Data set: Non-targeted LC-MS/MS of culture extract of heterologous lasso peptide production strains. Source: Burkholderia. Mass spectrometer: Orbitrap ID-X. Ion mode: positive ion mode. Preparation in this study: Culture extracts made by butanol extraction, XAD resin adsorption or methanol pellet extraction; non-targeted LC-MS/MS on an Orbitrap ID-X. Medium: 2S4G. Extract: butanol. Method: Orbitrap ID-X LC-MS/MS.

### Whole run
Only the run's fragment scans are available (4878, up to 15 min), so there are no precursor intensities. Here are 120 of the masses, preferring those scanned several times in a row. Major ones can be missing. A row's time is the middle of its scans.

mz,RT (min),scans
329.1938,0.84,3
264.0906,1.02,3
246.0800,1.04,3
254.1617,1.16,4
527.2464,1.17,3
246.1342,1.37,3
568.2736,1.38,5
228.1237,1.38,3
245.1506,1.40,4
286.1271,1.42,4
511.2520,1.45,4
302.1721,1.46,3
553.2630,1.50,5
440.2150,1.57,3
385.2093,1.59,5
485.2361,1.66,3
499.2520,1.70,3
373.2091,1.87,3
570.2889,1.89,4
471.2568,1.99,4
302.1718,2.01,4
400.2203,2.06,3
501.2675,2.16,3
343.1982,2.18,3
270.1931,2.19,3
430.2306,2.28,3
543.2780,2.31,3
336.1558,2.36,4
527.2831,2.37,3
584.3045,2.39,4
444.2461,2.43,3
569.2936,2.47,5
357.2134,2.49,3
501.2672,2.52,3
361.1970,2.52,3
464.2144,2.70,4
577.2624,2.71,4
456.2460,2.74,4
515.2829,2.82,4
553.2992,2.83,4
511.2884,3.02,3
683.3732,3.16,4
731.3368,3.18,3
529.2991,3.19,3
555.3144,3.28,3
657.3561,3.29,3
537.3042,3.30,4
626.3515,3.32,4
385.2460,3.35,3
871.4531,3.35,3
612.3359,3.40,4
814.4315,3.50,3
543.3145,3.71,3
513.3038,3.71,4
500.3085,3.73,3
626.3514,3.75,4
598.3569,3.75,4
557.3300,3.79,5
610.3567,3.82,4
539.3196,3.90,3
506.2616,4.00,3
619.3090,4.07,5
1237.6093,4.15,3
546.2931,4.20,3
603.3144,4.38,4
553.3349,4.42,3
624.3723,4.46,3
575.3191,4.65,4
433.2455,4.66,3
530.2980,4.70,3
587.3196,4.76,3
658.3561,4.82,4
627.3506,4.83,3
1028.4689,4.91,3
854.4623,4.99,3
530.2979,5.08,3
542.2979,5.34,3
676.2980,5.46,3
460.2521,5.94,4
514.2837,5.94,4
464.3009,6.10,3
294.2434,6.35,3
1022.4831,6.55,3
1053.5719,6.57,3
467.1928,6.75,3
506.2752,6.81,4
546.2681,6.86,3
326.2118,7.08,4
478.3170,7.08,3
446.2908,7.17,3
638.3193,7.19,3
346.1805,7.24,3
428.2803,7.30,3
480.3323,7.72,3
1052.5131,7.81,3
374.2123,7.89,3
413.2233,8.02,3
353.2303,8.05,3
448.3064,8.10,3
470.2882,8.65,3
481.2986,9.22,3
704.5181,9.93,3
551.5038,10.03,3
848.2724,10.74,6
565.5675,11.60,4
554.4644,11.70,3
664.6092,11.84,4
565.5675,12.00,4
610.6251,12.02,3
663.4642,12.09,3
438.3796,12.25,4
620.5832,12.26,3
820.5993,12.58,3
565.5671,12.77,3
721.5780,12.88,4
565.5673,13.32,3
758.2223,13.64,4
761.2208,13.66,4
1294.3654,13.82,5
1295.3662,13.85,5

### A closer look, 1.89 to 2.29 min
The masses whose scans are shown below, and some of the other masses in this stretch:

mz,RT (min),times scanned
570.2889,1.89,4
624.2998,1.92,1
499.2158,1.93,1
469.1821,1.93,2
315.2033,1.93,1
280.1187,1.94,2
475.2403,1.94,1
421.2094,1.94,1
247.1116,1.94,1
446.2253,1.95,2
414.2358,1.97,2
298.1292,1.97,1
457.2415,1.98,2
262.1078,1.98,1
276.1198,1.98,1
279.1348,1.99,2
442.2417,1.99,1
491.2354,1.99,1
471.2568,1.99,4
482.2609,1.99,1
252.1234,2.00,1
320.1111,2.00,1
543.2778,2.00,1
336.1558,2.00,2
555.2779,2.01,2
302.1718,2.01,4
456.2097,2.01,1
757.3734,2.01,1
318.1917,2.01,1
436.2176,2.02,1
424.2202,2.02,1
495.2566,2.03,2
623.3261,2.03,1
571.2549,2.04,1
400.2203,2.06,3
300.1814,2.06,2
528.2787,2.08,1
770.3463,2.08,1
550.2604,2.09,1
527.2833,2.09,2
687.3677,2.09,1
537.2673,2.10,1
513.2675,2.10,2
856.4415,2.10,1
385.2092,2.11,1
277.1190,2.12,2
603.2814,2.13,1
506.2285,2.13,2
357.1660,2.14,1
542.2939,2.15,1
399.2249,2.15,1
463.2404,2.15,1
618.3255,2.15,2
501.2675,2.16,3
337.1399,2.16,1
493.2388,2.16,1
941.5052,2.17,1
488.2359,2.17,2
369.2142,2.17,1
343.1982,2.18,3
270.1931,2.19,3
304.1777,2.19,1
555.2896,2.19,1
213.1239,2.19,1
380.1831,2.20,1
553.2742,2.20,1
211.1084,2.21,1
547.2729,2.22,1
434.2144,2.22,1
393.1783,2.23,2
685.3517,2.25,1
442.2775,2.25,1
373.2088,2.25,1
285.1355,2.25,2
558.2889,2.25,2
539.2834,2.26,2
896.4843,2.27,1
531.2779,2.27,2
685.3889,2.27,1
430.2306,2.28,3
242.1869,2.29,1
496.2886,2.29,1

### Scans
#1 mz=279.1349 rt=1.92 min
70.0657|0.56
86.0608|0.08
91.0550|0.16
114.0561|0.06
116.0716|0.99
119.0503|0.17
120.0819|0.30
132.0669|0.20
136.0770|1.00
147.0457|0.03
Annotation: The ion is C14H19N2O4+. Estimated probability 0.95. Class: Carboxylic acids and derivatives. A better scan would help confirm this.
Assigned peaks: 116.0716 C5H10NO2+ loss of C9H9NO2; 91.0550 C7H7+ loss of C7H12N2O4; 86.0608 C4H8NO+ loss of C10H11NO3; 70.0657 C4H8N+

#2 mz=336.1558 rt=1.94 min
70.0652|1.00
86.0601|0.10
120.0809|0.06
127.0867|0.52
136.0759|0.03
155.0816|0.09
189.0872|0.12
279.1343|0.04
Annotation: Tentatively Gly-Pro-Tyr, NCC(=O)N1CCCC1C(=O)NC(Cc1ccc(O)cc1)C(=O)O or a related isomer (C16H21N3O5, [M+H]+). Estimated probability 0.67. Class: Polypeptides.
Assigned peaks: 189.0872 C7H13N2O4+ loss of C9H9NO; 155.0816 C7H11N2O2+ loss of C9H11NO3; 127.0867 C6H11N2O+; 120.0809 C8H10N+; 86.0601 C4H8NO+; 70.0652 C4H8N+

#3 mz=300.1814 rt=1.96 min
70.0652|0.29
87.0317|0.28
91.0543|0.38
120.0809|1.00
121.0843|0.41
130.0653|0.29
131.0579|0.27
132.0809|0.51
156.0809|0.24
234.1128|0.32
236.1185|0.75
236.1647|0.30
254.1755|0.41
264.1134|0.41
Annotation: The ion is C15H26NO5+. Another ion of the same compound would help confirm this. Estimated probability 0.91.
Assigned peaks: 254.1755 C14H24NO3+ loss of CH2O2; 236.1647 C14H22NO2+ loss of CH2O2 + H2O; 234.1128 C13H16NO3+; 156.0809 C11H10N+; 132.0809 C9H10N+; 130.0653 C9H8N+; 120.0809 C8H10N+ loss of C7H16O5; 91.0543 C7H7+; 70.0652 C4H8N+

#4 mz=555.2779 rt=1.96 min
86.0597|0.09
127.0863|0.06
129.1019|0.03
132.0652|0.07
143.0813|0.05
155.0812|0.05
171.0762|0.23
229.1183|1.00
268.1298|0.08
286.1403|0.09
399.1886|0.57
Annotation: Likely formula C24H38N6O9 ([M+H]+, ion C24H39N6O9+). Estimated probability 0.98.
Assigned peaks: 399.1886 C17H27N4O7+ loss of C7H12N2O2; 286.1403 C12H20N3O5+; 268.1298 C12H18N3O4+; 229.1183 C10H17N2O4+; 171.0762 C7H11N2O3+; 155.0812 C7H11N2O2+; 143.0813 C6H11N2O2+; 132.0652 C5H10NO3+; 127.0863 C6H11N2O+; 86.0597 C4H8NO+
Possible structures for C24H38N6O9 [M+H]+ (probability): CC(C)C(NC(=O)CN)C(=O)N1CC(O)CC1C(=O)NCC(=O)N1CCCC1C(=O)N1CC(O)CC1C(=O)O (in silico) (0.13); not listed (0.87)

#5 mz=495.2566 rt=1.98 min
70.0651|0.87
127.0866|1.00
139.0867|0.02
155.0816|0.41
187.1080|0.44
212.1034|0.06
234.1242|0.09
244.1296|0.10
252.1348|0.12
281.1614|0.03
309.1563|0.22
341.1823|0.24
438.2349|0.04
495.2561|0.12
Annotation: Likely formula C22H34N6O7 ([M+H]+, ion C22H35N6O7+). Estimated probability 0.97. Class: Polypeptides.
Assigned peaks: 495.2561 C22H35N6O7+ (precursor); 438.2349 C20H32N5O6+ loss of C2H3NO; 341.1823 C15H25N4O5+ loss of C7H10N2O2; 309.1563 C14H21N4O4+ loss of C8H14N2O3; 252.1348 C12H18N3O3+; 244.1296 C10H18N3O4+; 234.1242 C12H16N3O2+; 212.1034 C9H14N3O3+; 187.1080 C8H15N2O3+; 155.0816 C7H11N2O2+; 127.0866 C6H11N2O+; 70.0651 C4H8N+
Possible structures for C22H34N6O7 [M+H]+ (probability): CC(NC(=O)C1CCCN1C(=O)CNC(=O)C1CCCN1C(=O)C1CCCN1C(=O)CN)C(=O)O (in silico) (0.20); not listed (0.80)

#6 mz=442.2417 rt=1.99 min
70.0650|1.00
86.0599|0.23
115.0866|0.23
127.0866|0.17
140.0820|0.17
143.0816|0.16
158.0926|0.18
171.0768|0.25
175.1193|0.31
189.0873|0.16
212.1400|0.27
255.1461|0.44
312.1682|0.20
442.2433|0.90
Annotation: Likely formula C18H31N7O6 ([M+H]+, ion C18H32N7O6+). Estimated probability 1.00. Class: Polypeptides.
Assigned peaks: 442.2433 C18H32N7O6+ (precursor); 255.1461 C11H19N4O3+ loss of C7H13N3O3; 212.1400 C10H18N3O2+; 189.0873 C7H13N2O4+; 175.1193 C6H15N4O2+; 171.0768 C7H11N2O3+; 158.0926 C6H12N3O2+; 143.0816 C6H11N2O2+; 140.0820 C6H10N3O+; 127.0866 C6H11N2O+; 115.0866 C5H11N2O+; 86.0599 C4H8NO+; 70.0650 C4H8N+

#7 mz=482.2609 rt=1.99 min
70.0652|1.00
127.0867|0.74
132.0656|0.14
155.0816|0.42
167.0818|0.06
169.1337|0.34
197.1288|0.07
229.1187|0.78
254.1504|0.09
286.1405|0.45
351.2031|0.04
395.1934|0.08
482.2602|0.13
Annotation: Likely formula C22H35N5O7 ([M+H]+, ion C22H36N5O7+). Estimated probability 1.00. Class: Polypeptides.
Assigned peaks: 482.2602 C22H36N5O7+ (precursor); 395.1934 C18H27N4O6+ loss of C4H9NO; 351.2031 C17H27N4O4+ loss of C5H9NO3; 286.1405 C12H20N3O5+ loss of C10H16N2O2; 254.1504 C12H20N3O3+; 229.1187 C10H17N2O4+; 197.1288 C10H17N2O2+; 169.1337 C9H17N2O+; 167.0818 C8H11N2O2+; 155.0816 C7H11N2O2+; 132.0656 C5H10NO3+; 127.0867 C6H11N2O+; 70.0652 C4H8N+
Possible structures for C22H35N5O7 [M+H]+ (probability): CC(C)C(NC(=O)C1CCCN1)C(=O)NCC(=O)N1CCCC1C(=O)N1CC(O)CC1C(=O)O (in silico) (0.20); not listed (0.80)

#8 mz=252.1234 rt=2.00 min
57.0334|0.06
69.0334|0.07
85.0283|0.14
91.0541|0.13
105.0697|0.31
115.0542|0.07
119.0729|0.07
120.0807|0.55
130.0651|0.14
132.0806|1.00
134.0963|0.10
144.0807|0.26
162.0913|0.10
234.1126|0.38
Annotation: The ion is C13H18NO4+. Estimated probability 1.00.
Assigned peaks: 234.1126 C13H16NO3+ loss of H2O; 162.0913 C10H12NO+ loss of C3H6O3; 144.0807 C10H10N+ loss of C3H8O4; 134.0963 C9H12N+ loss of C4H6O4; 132.0806 C9H10N+ loss of C4H8O4; 130.0651 C9H8N+ loss of C4H10O4; 120.0807 C8H10N+ loss of C5H8O4; 115.0542 C9H7+ loss of C4H11NO4; 105.0697 C8H9+ loss of C5H9NO4; 91.0541 C7H7+ loss of C6H11NO4; 85.0283 C4H5O2+ loss of C9H13NO2; 69.0334 C4H5O+ loss of C9H13NO3; 57.0334 C3H5O+ loss of C10H13NO3

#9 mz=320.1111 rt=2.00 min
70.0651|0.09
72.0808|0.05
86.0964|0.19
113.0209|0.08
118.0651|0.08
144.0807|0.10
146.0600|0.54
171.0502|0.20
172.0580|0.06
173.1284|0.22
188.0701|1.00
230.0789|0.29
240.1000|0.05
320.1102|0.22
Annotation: Tentatively O=C(O)C(Cc1ccccc1)NCC(=O)C(O)C(O)CO (C14H19NO6, [M+Na]+). Estimated probability 0.65. Class: Carboxylic acids and derivatives.
Assigned peaks: 320.1102 C14H19NNaO6+ (precursor); 240.1000 C13H15NNaO2+ loss of CH4O4; 230.0789 C11H13NNaO3+ loss of C3H6O3; 188.0701 C11H10NO2+; 172.0580 C5H11NNaO4+ loss of C9H8O2; 146.0600 C9H8NO+ loss of C5H11NaO5; 144.0807 C10H10N+ loss of C4H9NaO6; 118.0651 C8H8N+; 113.0209 C3H6NaO3+; 86.0964 C5H12N+; 72.0808 C4H10N+; 70.0651 C4H8N+
Possible structures for C14H19NO6 [M+Na]+ (probability): O=C(O)C(Cc1ccccc1)NCC(=O)C(O)C(O)CO (0.65); O=C(O)C(Cc1ccccc1)NC1OC(CO)C(O)C1O (0.03); O=C(O)C(Cc1ccccc1)NCC1(O)OCC(O)C1O (0.03); not listed (0.29)

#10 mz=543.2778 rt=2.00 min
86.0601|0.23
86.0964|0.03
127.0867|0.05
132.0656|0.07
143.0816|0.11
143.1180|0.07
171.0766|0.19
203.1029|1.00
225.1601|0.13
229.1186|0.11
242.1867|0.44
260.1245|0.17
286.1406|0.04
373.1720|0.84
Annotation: Likely formula C23H38N6O9 ([M+H]+, ion C23H39N6O9+). Estimated probability 0.90.
Assigned peaks: 373.1720 C15H25N4O7+ loss of C8H14N2O2; 260.1245 C10H18N3O5+; 242.1867 C12H24N3O2+; 229.1186 C10H17N2O4+; 225.1601 C12H21N2O2+; 203.1029 C8H15N2O4+; 171.0766 C7H11N2O3+; 143.1180 C7H15N2O+; 143.0816 C6H11N2O2+; 132.0656 C5H10NO3+; 127.0867 C6H11N2O+; 86.0601 C4H8NO+

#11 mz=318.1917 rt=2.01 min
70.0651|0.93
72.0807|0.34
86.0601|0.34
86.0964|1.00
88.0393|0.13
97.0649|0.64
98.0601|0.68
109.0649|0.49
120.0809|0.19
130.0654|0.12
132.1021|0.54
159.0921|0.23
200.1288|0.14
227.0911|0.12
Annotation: Likely formula C15H27NO6 ([M+H]+, ion C15H28NO6+). Estimated probability 0.80. Class: Carboxylic acids and derivatives.
Assigned peaks: 200.1288 C10H18NO3+ loss of C5H10O3; 132.1021 C6H14NO2+ loss of C9H14O4; 130.0654 C9H8N+; 120.0809 C8H10N+; 109.0649 C7H9O+; 98.0601 C5H8NO+; 97.0649 C6H9O+; 88.0393 C3H6NO2+; 86.0964 C5H12N+; 86.0601 C4H8NO+; 72.0807 C4H10N+; 70.0651 C4H8N+

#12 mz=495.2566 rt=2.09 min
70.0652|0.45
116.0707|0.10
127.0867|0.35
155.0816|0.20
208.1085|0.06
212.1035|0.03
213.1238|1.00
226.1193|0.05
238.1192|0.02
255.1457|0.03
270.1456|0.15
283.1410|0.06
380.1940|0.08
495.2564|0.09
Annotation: Tentatively CC(NC(=O)C1CCCN1C(=O)CN)C(=O)NCC(=O)N1CCCC1C(=O)N1CCCC1C(=O)O or a related isomer (C22H34N6O7, [M+H]+). Estimated probability 0.66. Class: Polypeptides.
Assigned peaks: 495.2564 C22H35N6O7+ (precursor); 380.1940 C17H26N5O5+ loss of C5H9NO2; 283.1410 C12H19N4O4+; 270.1456 C12H20N3O4+; 226.1193 C10H16N3O3+; 213.1238 C10H17N2O3+; 208.1085 C10H14N3O2+; 155.0816 C7H11N2O2+; 127.0867 C6H11N2O+; 116.0707 C5H10NO2+; 70.0652 C4H8N+

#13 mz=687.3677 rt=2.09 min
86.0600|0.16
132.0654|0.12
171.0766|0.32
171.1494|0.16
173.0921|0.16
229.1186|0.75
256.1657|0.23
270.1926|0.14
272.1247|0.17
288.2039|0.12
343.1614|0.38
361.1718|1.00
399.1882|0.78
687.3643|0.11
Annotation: Likely formula C29H50N8O11 ([M+H]+, ion C29H51N8O11+). Estimated probability 0.75.
Assigned peaks: 687.3643 C29H51N8O11+ (precursor); 399.1882 C17H27N4O7+; 288.2039 C12H26N5O3+; 270.1926 C12H24N5O2+; 256.1657 C12H22N3O3+; 229.1186 C10H17N2O4+; 173.0921 C7H13N2O3+; 171.1494 C9H19N2O+; 171.0766 C7H11N2O3+; 132.0654 C5H10NO3+; 86.0600 C4H8NO+
Possible structures for C29H50N8O11 [M+H]+ (probability): CC(C)CC(NC(=O)C(CC(=O)O)NC(=O)C(CC(N)=O)NC(=O)C(NC(=O)C(NC(=O)C(C)NC(=O)CN)C(C)C)C(C)C)C(=O)O (0.38); CC(C)CC(NC(=O)C(NC(=O)C(N)CC(N)=O)C(C)C)C(=O)NC(CCC(N)=O)C(=O)NC(CC(=O)O)C(=O)NC(C(=O)O)C(C)C (0.06); not listed (0.56)

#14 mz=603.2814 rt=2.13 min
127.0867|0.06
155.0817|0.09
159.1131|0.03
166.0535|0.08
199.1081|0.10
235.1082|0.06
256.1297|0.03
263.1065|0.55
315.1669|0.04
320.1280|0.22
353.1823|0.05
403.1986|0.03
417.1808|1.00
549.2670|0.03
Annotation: Likely formula C24H39N7O11 ([M+H]+, ion C24H40N7O11+). The selected precursor is its M+1 isotope peak. Estimated probability 0.85.

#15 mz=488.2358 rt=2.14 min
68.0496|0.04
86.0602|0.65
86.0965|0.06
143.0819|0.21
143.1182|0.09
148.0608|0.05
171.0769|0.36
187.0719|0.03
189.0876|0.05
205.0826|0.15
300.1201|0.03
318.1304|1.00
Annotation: Tentatively CC(C)CC(NC(=O)CN)C(=O)N1CC(O)CC1C(=O)NCC(=O)NC(CCC(=O)O)C(=O)O or a related isomer (C20H33N5O9, [M+H]+). Estimated probability 0.52. Class: Carboxylic acids and derivatives.
Assigned peaks: 318.1304 C12H20N3O7+ loss of C8H14N2O2; 205.0826 C7H13N2O5+; 189.0876 C7H13N2O4+; 171.0769 C7H11N2O3+; 148.0608 C5H10NO4+; 143.1182 C7H15N2O+; 143.0819 C6H11N2O2+; 86.0965 C5H12N+; 86.0602 C4H8NO+; 68.0496 C4H6N+
Possible structures for C20H33N5O9 [M+H]+ (probability): CC(C)CC(NC(=O)CN)C(=O)N1CC(O)CC1C(=O)NCC(=O)NC(CCC(=O)O)C(=O)O (0.41); CCC(C)C(NC(=O)CN)C(=O)N1CC(O)CC1C(=O)NCC(=O)NC(CCC(=O)O)C(=O)O (in silico) (0.04); not listed (0.55)

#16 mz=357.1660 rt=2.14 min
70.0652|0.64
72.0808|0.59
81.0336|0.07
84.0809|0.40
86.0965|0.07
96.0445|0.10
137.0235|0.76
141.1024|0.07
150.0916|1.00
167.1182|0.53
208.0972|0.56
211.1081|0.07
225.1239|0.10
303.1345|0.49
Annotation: Mass differences fit 3 H2O to 303.1345. Candidate ion formulas, none certain: C16H25N2O7+, score 0.76. If right, neutral C16H24N2O7, [M+H]+. If C16H25N2O7+: fragments: 303.1345 C16H19N2O4+, 225.1239 C11H17N2O3+, 211.1081 C10H15N2O3+, 208.0972 C11H14NO3+, 167.1182 C9H15N2O+, 150.0916 C9H12NO+, 141.1024 C7H13N2O+, 137.0235 C7H5O3+, 96.0445 C5H6NO+, 86.0965 C5H12N+, 84.0809 C5H10N+, 81.0336 C5H5O+, 72.0808 C4H10N+, 70.0652 C4H8N+. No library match.

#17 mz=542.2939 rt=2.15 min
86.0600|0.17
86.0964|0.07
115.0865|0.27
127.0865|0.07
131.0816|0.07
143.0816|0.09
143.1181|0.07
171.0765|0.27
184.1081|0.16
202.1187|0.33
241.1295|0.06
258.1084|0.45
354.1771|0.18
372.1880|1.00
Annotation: Ion formula probably C23H40N7O8+. Another ion of the same compound would help confirm this. Estimated probability 0.72.
Assigned peaks: 372.1880 C15H26N5O6+ loss of C8H14N2O2; 354.1771 C15H24N5O5+ loss of C8H16N2O3; 258.1084 C10H16N3O5+; 241.1295 C10H17N4O3+; 202.1187 C8H16N3O3+; 184.1081 C8H14N3O2+; 171.0765 C7H11N2O3+; 143.1181 C7H15N2O+; 143.0816 C6H11N2O2+; 131.0816 C5H11N2O2+; 127.0865 C6H11N2O+; 115.0865 C5H11N2O+; 86.0964 C5H12N+; 86.0600 C4H8NO+

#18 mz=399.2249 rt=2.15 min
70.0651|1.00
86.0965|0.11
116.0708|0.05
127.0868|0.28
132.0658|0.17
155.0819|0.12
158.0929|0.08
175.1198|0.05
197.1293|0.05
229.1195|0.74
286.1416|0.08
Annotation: Ion formula probably C18H31N4O6+. Estimated probability 0.51.
Assigned peaks: 197.1293 C10H17N2O2+; 175.1198 C6H15N4O2+; 158.0929 C6H12N3O2+; 155.0819 C7H11N2O2+; 132.0658 C5H10NO3+; 127.0868 C6H11N2O+; 116.0708 C5H10NO2+; 86.0965 C5H12N+; 70.0651 C4H8N+

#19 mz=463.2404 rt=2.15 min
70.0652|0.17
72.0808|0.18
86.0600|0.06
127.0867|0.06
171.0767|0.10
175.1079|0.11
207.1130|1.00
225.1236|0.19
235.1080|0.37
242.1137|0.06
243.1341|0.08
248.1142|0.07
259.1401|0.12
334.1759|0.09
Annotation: Small ions: 171.0767 C7H11N2O3+, 127.0867 C6H11N2O+, 86.0600 C4H8NO+, 72.0808 C4H10N+, 70.0652 C4H8N+. Commonly read as 70.0652 (proline immonium), though other structures fit. Candidate ion formulas, none certain: C19H35N4O9+, score 0.35. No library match.

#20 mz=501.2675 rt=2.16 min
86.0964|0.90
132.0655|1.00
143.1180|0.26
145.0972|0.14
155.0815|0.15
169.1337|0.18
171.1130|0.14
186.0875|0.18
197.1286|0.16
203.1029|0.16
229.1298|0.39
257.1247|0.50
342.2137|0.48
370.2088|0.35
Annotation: Likely formula C21H36N6O8 ([M+H]+, ion C21H37N6O8+). Estimated probability 0.79.
Assigned peaks: 370.2088 C16H28N5O5+ loss of C5H9NO3; 257.1247 C10H17N4O4+; 229.1298 C9H17N4O3+; 203.1029 C8H15N2O4+; 197.1286 C10H17N2O2+; 186.0875 C7H12N3O3+; 171.1130 C8H15N2O2+; 169.1337 C9H17N2O+; 155.0815 C7H11N2O2+; 145.0972 C6H13N2O2+; 143.1180 C7H15N2O+; 132.0655 C5H10NO3+; 86.0964 C5H12N+

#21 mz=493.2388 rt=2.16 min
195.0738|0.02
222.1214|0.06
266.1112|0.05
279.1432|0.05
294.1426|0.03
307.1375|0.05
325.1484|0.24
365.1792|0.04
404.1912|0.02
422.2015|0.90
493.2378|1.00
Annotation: Ion formula probably C20H34N6NaO7+. Estimated probability 0.75.
Assigned peaks: 493.2378 C20H34N6NaO7+ (precursor); 422.2015 C17H29N5NaO6+ loss of C3H5NO; 325.1484 C12H22N4NaO5+ loss of C8H12N2O2; 266.1112 C10H17N3NaO4+; 222.1214 C9H17N3NaO2+

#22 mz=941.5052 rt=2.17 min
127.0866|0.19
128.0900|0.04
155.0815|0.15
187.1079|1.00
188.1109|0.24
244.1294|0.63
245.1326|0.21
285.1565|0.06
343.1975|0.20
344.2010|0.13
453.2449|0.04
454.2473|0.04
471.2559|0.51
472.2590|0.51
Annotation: Ion formula probably C40H69N12O14+. Another ion of the same compound would help confirm this. Estimated probability 0.72.
Assigned peaks: 244.1294 C10H18N3O4+; 187.1079 C8H15N2O3+; 155.0815 C7H11N2O2+; 127.0866 C6H11N2O+

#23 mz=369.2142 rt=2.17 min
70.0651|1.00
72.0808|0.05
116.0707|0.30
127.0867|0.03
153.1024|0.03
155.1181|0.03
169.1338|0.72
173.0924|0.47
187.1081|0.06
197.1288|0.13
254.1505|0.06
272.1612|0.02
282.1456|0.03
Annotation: [M+H]+ of C17H28N4O5; probably Pro-Val-Gly-Pro, CC(C)C(NC(=O)C1CCCN1)C(=O)NCC(=O)N1CCCC1C(=O)O or a near isomer. Estimated probability 0.73. Class: Polypeptides.
Assigned peaks: 254.1505 C12H20N3O3+ loss of C5H9NO2; 197.1288 C10H17N2O2+ loss of C7H12N2O3; 187.1081 C8H15N2O3+ loss of C9H14N2O2; 173.0924 C7H13N2O3+ loss of C10H16N2O2; 169.1338 C9H17N2O+; 116.0707 C5H10NO2+; 72.0808 C4H10N+; 70.0651 C4H8N+

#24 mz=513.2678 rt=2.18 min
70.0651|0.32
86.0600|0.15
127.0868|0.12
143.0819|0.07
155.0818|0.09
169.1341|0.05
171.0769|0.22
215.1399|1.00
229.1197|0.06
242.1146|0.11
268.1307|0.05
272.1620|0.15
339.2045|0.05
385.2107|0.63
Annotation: Likely formula C22H36N6O8 ([M+H]+, ion C22H37N6O8+). Estimated probability 0.73.
Assigned peaks: 242.1146 C10H16N3O4+; 229.1197 C11H13N6+; 215.1399 C10H19N2O3+; 171.0769 C7H11N2O3+; 169.1341 C9H17N2O+; 155.0818 C7H11N2O2+; 143.0819 C6H11N2O2+; 127.0868 C6H11N2O+; 86.0600 C4H8NO+; 70.0651 C4H8N+
Possible structures for C22H36N6O8 [M+H]+ (probability): CC(C)C(NC(=O)C1CCCN1C(=O)CN)C(=O)NCC(=O)N1CCCC1C(=O)NC(CO)C(=O)O (0.15); CC(NC(=O)C1CC(O)CN1C(=O)CNC(=O)C(NC(=O)C1CCCN1C(=O)CN)C(C)C)C(=O)O (in silico) (0.09); not listed (0.76)

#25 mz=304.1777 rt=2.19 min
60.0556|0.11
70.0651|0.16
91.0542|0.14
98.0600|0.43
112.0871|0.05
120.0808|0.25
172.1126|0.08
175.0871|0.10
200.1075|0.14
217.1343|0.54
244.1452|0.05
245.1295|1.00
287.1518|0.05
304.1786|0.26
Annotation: [M+H]+ of C15H21N5O2; probably N=C(N)NCCCC1NC(=O)C(Cc2ccccc2)NC1=O or a near isomer. Estimated probability 0.74. Class: Carboxylic acids and derivatives.
Assigned peaks: 304.1786 C15H22N5O2+ (precursor); 245.1295 C14H17N2O2+ loss of CH5N3; 244.1452 C14H18N3O+ loss of CH4N2O; 217.1343 C13H17N2O+ loss of C2H5N3O; 200.1075 C13H14NO+ loss of C2H8N4O; 175.0871 C10H11N2O+ loss of C5H11N3O; 172.1126 C12H14N+ loss of C3H8N4O2; 120.0808 C8H10N+ loss of C7H12N4O2; 112.0871 C5H10N3+ loss of C10H12N2O2; 98.0600 C5H8NO+; 91.0542 C7H7+; 70.0651 C4H8N+

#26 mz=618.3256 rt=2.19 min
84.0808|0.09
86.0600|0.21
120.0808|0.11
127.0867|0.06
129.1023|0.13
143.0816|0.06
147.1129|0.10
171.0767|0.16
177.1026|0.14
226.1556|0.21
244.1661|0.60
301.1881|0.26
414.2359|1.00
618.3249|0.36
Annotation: [M+H]+ of C29H43N7O8; probably NCCCCC(NC(=O)C1CCCN1C(=O)CNC(=O)C1CC(O)CN1C(=O)C(Cc1ccccc1)NC(=O)CN)C(=O)O or a near isomer. Estimated probability 0.75. Class: Carboxylic acids and derivatives.
Assigned peaks: 618.3249 C29H44N7O8+ (precursor); 414.2359 C18H32N5O6+; 301.1881 C13H25N4O4+; 244.1661 C11H22N3O3+; 226.1556 C11H20N3O2+; 177.1026 C10H13N2O+; 171.0767 C7H11N2O3+; 147.1129 C6H15N2O2+; 143.0816 C6H11N2O2+; 129.1023 C6H13N2O+; 127.0867 C6H11N2O+; 120.0808 C8H10N+; 86.0600 C4H8NO+; 84.0808 C5H10N+

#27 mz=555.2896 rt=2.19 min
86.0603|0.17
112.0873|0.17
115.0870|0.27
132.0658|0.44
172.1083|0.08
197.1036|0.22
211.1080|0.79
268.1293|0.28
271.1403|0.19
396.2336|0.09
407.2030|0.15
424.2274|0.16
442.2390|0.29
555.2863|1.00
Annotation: Small ions: 172.1083 C7H14N3O2+, 132.0658 C5H10NO3+, 115.0870 C5H11N2O+, 112.0873 C5H10N3+, 86.0603 C4H8NO+. Formula: undetermined. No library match.

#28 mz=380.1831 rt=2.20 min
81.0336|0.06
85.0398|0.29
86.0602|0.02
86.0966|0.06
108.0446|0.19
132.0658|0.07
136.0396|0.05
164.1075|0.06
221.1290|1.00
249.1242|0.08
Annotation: Small ions: 164.1075 C10H14NO+, 132.0658 C5H10NO3+, 108.0446 C6H6NO+, 86.0966 C5H12N+, 85.0398 C3H5N2O+, 81.0336 C5H5O+. Candidate ion formulas, none certain: C18H26N3O6+, score 0.21. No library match.

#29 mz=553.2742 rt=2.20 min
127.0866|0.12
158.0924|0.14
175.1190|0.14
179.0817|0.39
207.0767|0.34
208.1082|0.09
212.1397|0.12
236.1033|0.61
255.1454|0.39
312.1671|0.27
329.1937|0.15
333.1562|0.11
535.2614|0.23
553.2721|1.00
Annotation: Small ions: 158.0924 C6H12N3O2+, 127.0866 C6H11N2O+. Formula: undetermined. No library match.

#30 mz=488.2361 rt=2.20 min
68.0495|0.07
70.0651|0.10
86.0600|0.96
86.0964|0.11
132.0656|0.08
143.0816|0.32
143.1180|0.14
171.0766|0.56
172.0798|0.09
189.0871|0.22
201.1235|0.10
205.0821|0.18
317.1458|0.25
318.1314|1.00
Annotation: Tentatively CC(C)CC(NC(=O)CN)C(=O)N1CC(O)CC1C(=O)NCC(=O)NC(CCC(=O)O)C(=O)O or a related isomer (C20H33N5O9, [M+H]+). Estimated probability 0.51.
Assigned peaks: 318.1314 C14H22O8+•; 317.1458 C12H21N4O6+ loss of C8H13NO3; 205.0821 C7H13N2O5+; 201.1235 C9H17N2O3+; 189.0871 C7H13N2O4+; 171.0766 C7H11N2O3+; 143.1180 C7H15N2O+; 143.0816 C6H11N2O2+; 132.0656 C5H10NO3+; 86.0964 C5H12N+; 86.0600 C4H8NO+; 70.0651 C4H8N+; 68.0495 C4H6N+
Possible structures for C20H33N5O9 [M+H]+ (probability): CC(C)CC(NC(=O)CN)C(=O)N1CC(O)CC1C(=O)NCC(=O)NC(CCC(=O)O)C(=O)O (0.41); CCC(C)C(NC(=O)CN)C(=O)N1CC(O)CC1C(=O)NCC(=O)NC(CCC(=O)O)C(=O)O (in silico) (0.04); not listed (0.55)

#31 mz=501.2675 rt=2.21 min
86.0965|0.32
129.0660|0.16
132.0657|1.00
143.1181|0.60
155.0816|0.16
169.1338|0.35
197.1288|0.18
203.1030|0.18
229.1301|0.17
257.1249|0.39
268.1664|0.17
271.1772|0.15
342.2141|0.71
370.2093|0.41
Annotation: Likely formula C21H36N6O8 ([M+H]+, ion C21H37N6O8+). Estimated probability 0.80.
Assigned peaks: 370.2093 C16H28N5O5+ loss of C5H9NO3; 342.2141 C15H28N5O4+ loss of C6H9NO4; 271.1772 C12H23N4O3+; 268.1664 C13H22N3O3+; 257.1249 C10H17N4O4+; 229.1301 C9H17N4O3+; 203.1030 C8H15N2O4+; 197.1288 C10H17N2O2+; 169.1338 C9H17N2O+; 155.0816 C7H11N2O2+; 143.1181 C7H15N2O+; 132.0657 C5H10NO3+; 129.0660 C5H9N2O2+; 86.0965 C5H12N+

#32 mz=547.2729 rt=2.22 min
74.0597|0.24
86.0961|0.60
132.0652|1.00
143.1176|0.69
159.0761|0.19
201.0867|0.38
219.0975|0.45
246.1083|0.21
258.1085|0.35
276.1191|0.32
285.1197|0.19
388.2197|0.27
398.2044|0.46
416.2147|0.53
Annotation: Ion formula probably C22H39N6O10+. Another ion of the same compound would help confirm this. Estimated probability 0.59.
Assigned peaks: 416.2147 C17H30N5O7+ loss of C5H9NO3; 398.2044 C17H28N5O6+ loss of C5H11NO4; 388.2197 C16H30N5O6+ loss of C6H9NO4; 285.1197 C11H17N4O5+; 276.1191 C10H18N3O6+; 258.1085 C10H16N3O5+; 246.1083 C9H16N3O5+; 219.0975 C8H15N2O5+; 201.0867 C8H13N2O4+; 159.0761 C6H11N2O3+; 143.1176 C7H15N2O+; 132.0652 C5H10NO3+; 86.0961 C5H12N+; 74.0597 C3H8NO+

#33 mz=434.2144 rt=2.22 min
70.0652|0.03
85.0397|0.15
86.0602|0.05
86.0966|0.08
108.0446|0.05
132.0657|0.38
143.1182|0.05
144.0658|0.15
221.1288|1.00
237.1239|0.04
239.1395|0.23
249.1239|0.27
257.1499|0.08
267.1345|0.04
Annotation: Candidate ion formulas, none certain: C18H32N3O9+, score 0.52. If right, neutral C18H31N3O9, [M+H]+. If C18H32N3O9+: assigned ions: 267.1345 C13H19N2O4+, 257.1499 C12H21N2O4+, 239.1395 C12H19N2O3+, 237.1239 C12H17N2O3+, 221.1288 C12H17N2O2+, 144.0658 C6H10NO3+, 143.1182 C7H15N2O+, 132.0657 C5H10NO3+, 108.0446 C6H6NO+, 86.0966 C5H12N+, 86.0602 C4H8NO+, 85.0397 C3H5N2O+. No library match.

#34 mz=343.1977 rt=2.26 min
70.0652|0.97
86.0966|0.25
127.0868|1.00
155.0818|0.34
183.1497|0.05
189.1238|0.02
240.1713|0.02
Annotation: Likely formula C15H26N4O5 ([M+H]+, ion C15H27N4O5+). Estimated probability 0.99. Class: Polypeptides.
Assigned peaks: 183.1497 C10H19N2O+ loss of C5H8N2O4; 155.0818 C7H11N2O2+ loss of C8H16N2O3; 127.0868 C6H11N2O+; 86.0966 C5H12N+; 70.0652 C4H8N+

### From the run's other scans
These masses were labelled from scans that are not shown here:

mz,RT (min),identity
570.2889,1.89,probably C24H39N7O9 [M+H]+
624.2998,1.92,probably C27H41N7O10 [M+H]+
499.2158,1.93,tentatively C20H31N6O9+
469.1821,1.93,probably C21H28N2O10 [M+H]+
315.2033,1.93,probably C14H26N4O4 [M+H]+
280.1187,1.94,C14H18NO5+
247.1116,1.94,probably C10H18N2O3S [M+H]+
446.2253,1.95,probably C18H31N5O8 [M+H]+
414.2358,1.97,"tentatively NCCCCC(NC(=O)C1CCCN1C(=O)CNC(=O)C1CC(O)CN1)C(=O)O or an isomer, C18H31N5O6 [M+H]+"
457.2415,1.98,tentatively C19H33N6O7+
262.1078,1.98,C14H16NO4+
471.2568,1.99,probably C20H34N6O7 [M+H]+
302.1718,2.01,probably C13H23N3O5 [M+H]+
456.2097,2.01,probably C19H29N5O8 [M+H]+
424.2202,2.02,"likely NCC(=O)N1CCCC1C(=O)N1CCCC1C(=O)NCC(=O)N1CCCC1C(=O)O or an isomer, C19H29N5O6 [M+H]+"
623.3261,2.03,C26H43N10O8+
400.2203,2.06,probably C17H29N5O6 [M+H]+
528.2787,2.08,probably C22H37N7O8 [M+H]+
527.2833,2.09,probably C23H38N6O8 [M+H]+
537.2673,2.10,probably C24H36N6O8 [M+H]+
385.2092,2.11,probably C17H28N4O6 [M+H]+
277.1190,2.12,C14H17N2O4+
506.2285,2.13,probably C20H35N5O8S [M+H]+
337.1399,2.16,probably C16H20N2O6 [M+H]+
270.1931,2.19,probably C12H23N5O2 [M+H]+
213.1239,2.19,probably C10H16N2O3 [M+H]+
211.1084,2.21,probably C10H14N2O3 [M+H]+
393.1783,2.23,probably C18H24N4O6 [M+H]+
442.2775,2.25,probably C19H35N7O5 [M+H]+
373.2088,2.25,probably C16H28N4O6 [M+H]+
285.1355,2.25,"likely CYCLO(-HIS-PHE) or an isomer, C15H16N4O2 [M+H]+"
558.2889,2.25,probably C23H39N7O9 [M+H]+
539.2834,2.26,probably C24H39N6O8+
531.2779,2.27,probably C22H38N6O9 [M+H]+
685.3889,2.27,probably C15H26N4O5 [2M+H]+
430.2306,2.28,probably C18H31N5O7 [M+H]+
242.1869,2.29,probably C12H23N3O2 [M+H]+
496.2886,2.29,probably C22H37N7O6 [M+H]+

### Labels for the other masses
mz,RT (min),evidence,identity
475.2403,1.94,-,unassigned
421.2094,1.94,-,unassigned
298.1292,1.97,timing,probably [M+H]+ of the molecule that gives 320.1111 (tentatively O=C(O)C(Cc1ccccc1)NCC(=O)C(O)C(O)CO)
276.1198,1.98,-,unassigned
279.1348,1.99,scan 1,probably C14H19N2O4+
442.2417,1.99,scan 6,probably C18H31N7O6 [M+H]+
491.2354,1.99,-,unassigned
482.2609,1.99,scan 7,probably C22H35N5O7 [M+H]+
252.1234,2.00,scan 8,C13H18NO4+
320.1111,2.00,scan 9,"tentatively O=C(O)C(Cc1ccccc1)NCC(=O)C(O)C(O)CO, C14H19NO6 [M+Na]+"
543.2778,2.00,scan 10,probably C23H38N6O9 [M+H]+
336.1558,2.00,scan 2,"tentatively Gly-Pro-Tyr or an isomer, C16H21N3O5 [M+H]+"
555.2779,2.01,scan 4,probably C24H38N6O9 [M+H]+
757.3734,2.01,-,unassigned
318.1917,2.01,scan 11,probably C15H27NO6 [M+H]+
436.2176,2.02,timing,probably [M+Na]+ of the molecule that gives 414.2358 (C18H31N5O6)
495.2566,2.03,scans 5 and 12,"tentatively CC(NC(=O)C1CCCN1C(=O)CN)C(=O)NCC(=O)N1CCCC1C(=O)N1CCCC1C(=O)O or an isomer, C22H34N6O7 [M+H]+"
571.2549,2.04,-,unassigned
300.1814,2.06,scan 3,probably C15H26NO5+
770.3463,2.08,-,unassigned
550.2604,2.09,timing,probably [M+Na]+ of the molecule that gives 528.2787 (C22H37N7O8)
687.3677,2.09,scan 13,probably C29H50N8O11 [M+H]+
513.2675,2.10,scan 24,probably C22H36N6O8 [M+H]+
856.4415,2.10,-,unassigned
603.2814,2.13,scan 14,perhaps an isotope peak of C24H40N7O11+
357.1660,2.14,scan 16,unassigned
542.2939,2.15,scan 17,tentatively C23H40N7O8+
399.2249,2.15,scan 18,tentatively C18H31N4O6+
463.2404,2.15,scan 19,unassigned
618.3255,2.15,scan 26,"likely NCCCCC(NC(=O)C1CCCN1C(=O)CNC(=O)C1CC(O)CN1C(=O)C(Cc1ccccc1)NC(=O)CN)C(=O)O or an isomer, C29H43N7O8 [M+H]+"
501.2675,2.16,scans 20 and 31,probably C21H36N6O8 [M+H]+
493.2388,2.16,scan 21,tentatively C20H34N6NaO7+
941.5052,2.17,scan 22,tentatively C40H69N12O14+
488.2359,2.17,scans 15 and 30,"tentatively CC(C)CC(NC(=O)CN)C(=O)N1CC(O)CC1C(=O)NCC(=O)NC(CCC(=O)O)C(=O)O or an isomer, C20H33N5O9 [M+H]+"
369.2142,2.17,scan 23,"likely Pro-Val-Gly-Pro or an isomer, C17H28N4O5 [M+H]+"
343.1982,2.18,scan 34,probably C15H26N4O5 [M+H]+
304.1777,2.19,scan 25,"likely N=C(N)NCCCC1NC(=O)C(Cc2ccccc2)NC1=O or an isomer, C15H21N5O2 [M+H]+"
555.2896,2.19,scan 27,unassigned
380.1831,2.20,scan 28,unassigned
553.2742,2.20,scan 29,unassigned
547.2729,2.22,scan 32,tentatively C22H39N6O10+
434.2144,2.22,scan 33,unassigned
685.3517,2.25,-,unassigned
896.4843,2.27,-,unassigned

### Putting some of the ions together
- At 1.97 min, 2 masses probably come from one molecule, tentatively NCCCCC(NC(=O)C1CCCN1C(=O)CNC(=O)C1CC(O)CN1)C(=O)O or an isomer (C18H31N5O6): 414.2358 [M+H]+ and 436.2176 [M+Na]+.
- At 2.00 min, 2 masses probably come from one molecule, tentatively O=C(O)C(Cc1ccccc1)NCC(=O)C(O)C(O)CO (C14H19NO6): 320.1111 [M+Na]+ and 298.1292 [M+H]+.
- At 2.08 min, 2 masses probably come from one molecule, C22H37N7O8: 528.2787 [M+H]+ and 550.2604 [M+Na]+.